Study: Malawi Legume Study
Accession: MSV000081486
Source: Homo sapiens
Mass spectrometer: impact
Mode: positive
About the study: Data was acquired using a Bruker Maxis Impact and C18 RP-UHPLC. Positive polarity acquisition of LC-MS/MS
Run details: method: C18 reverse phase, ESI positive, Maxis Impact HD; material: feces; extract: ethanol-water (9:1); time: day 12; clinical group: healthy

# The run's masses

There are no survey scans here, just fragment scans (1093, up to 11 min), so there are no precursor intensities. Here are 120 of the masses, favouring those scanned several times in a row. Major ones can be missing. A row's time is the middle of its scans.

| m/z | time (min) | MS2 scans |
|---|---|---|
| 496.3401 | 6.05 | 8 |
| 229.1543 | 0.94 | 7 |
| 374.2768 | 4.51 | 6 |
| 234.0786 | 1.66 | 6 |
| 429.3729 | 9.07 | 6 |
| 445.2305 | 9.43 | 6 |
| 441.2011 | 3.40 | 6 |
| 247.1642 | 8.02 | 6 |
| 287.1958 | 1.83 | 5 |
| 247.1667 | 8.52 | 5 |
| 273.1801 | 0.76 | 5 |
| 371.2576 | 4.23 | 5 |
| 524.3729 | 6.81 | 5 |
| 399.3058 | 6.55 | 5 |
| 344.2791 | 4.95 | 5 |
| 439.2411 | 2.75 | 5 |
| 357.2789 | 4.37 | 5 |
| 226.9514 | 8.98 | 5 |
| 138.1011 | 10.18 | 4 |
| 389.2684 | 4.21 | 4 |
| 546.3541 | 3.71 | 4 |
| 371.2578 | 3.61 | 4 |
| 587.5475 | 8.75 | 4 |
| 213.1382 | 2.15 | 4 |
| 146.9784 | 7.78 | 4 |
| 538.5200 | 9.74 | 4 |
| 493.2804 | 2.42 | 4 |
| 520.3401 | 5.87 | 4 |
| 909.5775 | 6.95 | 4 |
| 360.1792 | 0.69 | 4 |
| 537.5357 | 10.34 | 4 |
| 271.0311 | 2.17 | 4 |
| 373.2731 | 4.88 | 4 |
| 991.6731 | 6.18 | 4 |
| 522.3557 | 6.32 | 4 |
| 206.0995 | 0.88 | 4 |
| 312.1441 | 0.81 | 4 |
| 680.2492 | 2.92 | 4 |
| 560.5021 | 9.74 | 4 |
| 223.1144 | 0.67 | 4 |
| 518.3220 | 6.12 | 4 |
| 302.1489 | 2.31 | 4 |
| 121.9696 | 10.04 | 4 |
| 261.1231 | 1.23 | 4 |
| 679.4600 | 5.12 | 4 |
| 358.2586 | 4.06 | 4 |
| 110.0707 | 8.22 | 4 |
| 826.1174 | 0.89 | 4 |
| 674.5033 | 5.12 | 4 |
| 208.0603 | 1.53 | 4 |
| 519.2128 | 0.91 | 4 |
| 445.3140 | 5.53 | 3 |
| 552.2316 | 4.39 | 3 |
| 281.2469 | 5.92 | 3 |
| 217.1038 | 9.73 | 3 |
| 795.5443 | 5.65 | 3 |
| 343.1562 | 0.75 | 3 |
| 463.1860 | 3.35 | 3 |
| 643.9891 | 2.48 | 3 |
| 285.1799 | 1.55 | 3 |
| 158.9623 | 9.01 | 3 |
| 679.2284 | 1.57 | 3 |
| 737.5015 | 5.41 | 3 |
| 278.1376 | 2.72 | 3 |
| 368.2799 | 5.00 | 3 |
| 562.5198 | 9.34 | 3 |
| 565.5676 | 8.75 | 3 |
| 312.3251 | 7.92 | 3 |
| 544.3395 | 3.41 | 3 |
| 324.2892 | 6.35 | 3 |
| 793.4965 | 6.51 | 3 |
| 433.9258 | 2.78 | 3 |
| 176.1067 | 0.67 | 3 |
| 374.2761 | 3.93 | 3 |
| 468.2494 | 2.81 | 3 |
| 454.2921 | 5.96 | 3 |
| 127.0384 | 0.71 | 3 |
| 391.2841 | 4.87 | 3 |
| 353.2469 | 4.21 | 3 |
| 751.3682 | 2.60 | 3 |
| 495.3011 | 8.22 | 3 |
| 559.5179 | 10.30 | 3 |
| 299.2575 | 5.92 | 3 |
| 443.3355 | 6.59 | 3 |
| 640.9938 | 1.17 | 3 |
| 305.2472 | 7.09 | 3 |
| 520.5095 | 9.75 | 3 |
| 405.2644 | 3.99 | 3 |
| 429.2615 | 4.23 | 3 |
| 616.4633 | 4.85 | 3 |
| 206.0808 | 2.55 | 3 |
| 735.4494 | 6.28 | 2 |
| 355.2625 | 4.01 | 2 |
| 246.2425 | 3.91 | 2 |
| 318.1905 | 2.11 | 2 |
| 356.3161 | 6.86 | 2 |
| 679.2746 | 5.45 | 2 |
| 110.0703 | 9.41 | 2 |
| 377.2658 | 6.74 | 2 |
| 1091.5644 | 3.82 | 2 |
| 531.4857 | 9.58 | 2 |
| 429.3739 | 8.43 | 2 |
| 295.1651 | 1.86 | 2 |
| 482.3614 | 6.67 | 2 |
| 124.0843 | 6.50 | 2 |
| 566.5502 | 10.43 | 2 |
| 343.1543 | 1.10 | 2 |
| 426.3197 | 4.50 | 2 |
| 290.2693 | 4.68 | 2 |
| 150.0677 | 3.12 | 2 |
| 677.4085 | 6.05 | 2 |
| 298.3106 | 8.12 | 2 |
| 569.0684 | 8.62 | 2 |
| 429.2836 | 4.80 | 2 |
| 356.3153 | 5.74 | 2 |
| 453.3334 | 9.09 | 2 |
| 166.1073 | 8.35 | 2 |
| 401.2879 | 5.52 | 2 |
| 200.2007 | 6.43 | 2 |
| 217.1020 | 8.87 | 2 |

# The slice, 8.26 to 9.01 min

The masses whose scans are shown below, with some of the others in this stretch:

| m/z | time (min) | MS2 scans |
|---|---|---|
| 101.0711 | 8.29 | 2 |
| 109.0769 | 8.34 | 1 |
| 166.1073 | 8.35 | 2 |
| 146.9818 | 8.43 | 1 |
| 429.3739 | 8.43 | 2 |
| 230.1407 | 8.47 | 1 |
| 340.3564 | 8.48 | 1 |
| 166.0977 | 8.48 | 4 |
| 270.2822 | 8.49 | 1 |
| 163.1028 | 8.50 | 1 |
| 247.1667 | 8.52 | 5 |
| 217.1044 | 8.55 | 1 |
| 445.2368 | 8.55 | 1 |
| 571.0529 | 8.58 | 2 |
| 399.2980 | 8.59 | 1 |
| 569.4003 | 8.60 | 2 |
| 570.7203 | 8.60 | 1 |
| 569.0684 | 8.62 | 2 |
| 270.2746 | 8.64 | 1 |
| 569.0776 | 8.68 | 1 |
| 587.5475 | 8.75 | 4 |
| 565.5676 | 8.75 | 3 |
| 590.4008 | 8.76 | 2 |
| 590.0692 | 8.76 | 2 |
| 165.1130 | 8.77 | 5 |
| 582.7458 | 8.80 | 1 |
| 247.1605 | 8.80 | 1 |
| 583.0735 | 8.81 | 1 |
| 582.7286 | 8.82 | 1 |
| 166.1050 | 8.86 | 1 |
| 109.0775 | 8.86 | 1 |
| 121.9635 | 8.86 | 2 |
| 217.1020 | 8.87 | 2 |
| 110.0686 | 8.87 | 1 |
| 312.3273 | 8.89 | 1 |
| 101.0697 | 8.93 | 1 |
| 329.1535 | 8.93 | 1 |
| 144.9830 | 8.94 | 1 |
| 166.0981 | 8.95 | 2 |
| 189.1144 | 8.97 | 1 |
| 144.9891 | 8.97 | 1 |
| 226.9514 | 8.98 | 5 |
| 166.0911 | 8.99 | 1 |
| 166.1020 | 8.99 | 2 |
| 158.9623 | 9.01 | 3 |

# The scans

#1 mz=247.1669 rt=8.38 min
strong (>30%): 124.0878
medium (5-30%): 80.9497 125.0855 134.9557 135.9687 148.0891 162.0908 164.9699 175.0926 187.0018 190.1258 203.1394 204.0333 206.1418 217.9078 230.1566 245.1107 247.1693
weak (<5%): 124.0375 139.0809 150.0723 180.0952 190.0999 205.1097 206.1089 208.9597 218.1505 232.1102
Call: Tentative composition C12H19N6+. A better scan would help confirm this.

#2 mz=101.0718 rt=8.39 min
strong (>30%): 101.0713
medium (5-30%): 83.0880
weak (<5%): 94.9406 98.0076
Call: Tentative composition C4H9N2O+. A better scan would help confirm this.

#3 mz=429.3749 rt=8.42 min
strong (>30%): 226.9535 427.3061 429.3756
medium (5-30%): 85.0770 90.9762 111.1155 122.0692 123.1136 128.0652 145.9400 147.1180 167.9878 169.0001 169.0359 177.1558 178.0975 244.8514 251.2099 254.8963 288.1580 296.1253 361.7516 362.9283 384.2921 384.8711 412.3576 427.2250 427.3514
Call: Tentative composition C29H49O2+. A better scan would help confirm this.

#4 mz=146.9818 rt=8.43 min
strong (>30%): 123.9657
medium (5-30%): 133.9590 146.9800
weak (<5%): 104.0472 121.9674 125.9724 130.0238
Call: Likely inorganic or metal-containing ion.

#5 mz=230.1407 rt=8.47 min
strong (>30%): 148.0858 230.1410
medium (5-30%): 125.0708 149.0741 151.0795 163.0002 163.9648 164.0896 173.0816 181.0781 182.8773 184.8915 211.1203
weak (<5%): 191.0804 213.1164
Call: Tentative composition C12H16N5+. This ion alone may not settle the call.

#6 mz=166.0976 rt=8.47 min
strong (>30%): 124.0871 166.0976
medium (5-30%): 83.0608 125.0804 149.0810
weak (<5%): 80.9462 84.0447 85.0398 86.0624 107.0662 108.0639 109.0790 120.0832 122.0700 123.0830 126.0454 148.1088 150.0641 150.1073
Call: Losses from the precursor: C2H2O to 124.0871. C8H12N3O+; most likely C8H11N3O as [M+H]+. No structure assigned. A better scan would help confirm this.
Structure candidates for C8H11N3O [M+H]+, most likely first: N-(2,5-dimethylpyrimidin-4-yl)acetamide, CC(=O)Nc1nc(C)ncc1C (in silico), p=0.06 | N-(2,6-dimethylpyrimidin-4-yl)acetamide, CC(=O)Nc1cc(C)nc(C)n1 (in silico), p=0.04 | N-(4,6-dimethylpyrimidin-2-yl)acetamide, CC(=O)Nc1nc(C)cc(C)n1, p=0.04 | not listed, p=0.86

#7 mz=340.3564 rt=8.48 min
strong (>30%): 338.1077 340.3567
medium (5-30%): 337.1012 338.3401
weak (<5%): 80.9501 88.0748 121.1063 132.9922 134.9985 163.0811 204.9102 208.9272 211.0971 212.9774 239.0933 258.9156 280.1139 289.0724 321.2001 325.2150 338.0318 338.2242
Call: Tentative composition C22H46NO+. A better scan would help confirm this.

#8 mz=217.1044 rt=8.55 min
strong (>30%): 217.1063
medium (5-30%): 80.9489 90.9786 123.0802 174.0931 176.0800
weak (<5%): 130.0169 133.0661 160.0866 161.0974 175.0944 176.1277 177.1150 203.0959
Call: Likely inorganic or metal-containing ion. A better scan would help confirm this.

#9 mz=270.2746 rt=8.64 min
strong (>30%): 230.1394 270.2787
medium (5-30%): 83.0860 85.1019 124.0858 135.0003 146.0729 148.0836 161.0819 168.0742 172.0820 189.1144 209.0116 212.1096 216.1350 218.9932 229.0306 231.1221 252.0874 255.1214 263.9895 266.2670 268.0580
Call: No confident formula. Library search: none.

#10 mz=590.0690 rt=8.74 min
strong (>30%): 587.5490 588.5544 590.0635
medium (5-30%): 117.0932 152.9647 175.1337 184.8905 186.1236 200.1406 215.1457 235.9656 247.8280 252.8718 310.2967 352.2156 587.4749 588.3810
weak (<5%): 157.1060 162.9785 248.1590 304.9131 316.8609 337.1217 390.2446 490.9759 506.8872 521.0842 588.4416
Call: Likely inorganic or metal-containing ion.

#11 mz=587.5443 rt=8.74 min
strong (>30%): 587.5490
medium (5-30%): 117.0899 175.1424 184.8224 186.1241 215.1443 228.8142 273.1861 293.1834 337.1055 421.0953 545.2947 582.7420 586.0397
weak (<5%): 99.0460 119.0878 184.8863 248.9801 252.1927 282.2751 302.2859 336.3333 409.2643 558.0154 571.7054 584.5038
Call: Tentative composition C36H72N2NaO2+. This ion alone may not settle the call.

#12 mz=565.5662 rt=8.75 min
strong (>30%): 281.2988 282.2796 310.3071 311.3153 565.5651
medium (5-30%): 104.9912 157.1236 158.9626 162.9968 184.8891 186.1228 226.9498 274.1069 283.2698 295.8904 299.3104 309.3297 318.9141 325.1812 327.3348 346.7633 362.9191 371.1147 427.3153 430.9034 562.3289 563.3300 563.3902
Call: Fragments: 327.3348 C20H43N2O+, 282.2796 C18H36NO+. Tentative composition C36H73N2O2+.

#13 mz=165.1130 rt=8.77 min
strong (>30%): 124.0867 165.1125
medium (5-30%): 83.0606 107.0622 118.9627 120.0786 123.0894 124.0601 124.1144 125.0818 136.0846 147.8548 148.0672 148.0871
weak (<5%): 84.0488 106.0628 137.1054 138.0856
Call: Losses from the precursor: NH3 to 148.0871. Tentative composition C8H13N4+. A better scan would help confirm this.

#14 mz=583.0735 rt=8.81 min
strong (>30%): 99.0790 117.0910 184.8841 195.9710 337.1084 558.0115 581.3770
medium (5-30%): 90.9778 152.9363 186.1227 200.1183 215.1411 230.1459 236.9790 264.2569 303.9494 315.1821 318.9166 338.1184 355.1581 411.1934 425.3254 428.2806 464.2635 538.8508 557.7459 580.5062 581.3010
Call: Likely inorganic or metal-containing ion. A better scan would help confirm this.

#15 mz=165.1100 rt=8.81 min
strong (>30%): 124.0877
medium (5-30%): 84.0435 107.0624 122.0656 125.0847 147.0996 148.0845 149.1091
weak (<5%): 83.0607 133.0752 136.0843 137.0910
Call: Losses from the precursor: NH3 to 148.0845. Ranked ion formulas (unconfirmed): C6H14N4Na+, score 0.10. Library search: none.

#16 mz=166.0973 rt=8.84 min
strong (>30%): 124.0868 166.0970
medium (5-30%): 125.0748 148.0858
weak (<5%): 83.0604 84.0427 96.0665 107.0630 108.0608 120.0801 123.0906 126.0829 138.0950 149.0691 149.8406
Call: Losses from the precursor: C2H2O to 124.0868. C8H12N3O+; most likely C8H11N3O as [M+H]+. No structure assigned. A better scan would help confirm this.

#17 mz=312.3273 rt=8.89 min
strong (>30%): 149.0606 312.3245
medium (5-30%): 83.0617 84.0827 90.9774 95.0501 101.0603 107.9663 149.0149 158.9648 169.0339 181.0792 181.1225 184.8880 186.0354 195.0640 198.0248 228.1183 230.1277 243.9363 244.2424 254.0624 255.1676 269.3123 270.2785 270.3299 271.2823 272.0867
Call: Tentative composition C20H42NO+. A better scan would help confirm this. Much of the strong signal is not assigned to this ion.

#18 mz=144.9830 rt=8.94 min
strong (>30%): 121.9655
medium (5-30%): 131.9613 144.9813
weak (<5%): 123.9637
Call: Tentative composition C5H2N2NaS+. The call may need more than this one scan. Much of the strong signal is not assigned to this ion.

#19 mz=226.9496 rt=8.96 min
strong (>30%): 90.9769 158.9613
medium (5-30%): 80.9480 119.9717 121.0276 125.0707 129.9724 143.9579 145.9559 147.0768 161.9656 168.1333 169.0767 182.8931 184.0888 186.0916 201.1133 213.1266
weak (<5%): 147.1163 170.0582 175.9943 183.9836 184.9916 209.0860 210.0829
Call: Likely salt cluster ion.

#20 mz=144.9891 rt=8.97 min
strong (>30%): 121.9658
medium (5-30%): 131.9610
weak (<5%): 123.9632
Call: Likely inorganic or metal-containing ion.

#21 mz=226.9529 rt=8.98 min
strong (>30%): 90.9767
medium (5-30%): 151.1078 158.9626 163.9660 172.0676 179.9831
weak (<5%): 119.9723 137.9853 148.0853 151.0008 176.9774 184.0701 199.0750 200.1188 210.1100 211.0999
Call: Likely salt cluster ion. A better scan would help confirm this.

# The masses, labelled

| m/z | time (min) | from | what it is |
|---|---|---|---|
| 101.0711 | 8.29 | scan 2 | tentatively C4H9N2O+ |
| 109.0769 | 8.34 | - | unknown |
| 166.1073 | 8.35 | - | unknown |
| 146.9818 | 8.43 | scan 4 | probably an inorganic or metal-containing ion |
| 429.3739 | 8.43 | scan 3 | tentatively C29H49O2+ |
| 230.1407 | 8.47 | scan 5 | tentatively C12H16N5+ |
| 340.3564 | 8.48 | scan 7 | tentatively C22H46NO+ |
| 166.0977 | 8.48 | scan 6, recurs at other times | probably C8H11N3O [M+H]+ (perhaps background, or a peak's tail) |
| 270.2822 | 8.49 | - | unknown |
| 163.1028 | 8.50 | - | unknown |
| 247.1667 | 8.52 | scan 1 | tentatively C12H19N6+ |
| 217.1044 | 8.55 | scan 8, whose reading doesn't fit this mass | unknown |
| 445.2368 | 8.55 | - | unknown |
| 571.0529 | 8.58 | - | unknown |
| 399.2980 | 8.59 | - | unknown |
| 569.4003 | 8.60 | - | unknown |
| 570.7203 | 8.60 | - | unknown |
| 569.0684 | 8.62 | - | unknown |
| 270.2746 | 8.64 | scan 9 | unknown |
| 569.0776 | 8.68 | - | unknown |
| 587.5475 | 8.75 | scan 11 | tentatively C36H72N2NaO2+ |
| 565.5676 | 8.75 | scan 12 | tentatively C36H73N2O2+ |
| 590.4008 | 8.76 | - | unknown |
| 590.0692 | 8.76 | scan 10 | probably an inorganic or metal-containing ion |
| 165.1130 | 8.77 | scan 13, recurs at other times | tentatively C8H13N4+ (perhaps background, or a peak's tail) |
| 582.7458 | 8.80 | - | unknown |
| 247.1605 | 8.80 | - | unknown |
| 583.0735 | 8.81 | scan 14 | probably an inorganic or metal-containing ion |
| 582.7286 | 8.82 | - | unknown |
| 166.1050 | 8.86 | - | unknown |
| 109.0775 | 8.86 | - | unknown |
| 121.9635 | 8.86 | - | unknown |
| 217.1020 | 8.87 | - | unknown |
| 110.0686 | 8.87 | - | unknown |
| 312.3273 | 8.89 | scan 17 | tentatively C20H42NO+ (the spectrum may be mixed) |
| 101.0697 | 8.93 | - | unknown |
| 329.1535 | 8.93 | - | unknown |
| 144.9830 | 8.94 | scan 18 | tentatively C5H2N2NaS+ (the spectrum may be mixed) |
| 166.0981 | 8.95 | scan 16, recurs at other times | probably C8H11N3O [M+H]+ (perhaps background, or a peak's tail) |
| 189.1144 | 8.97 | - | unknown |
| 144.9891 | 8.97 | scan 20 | probably an inorganic or metal-containing ion |
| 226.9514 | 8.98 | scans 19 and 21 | probably a salt cluster ion |
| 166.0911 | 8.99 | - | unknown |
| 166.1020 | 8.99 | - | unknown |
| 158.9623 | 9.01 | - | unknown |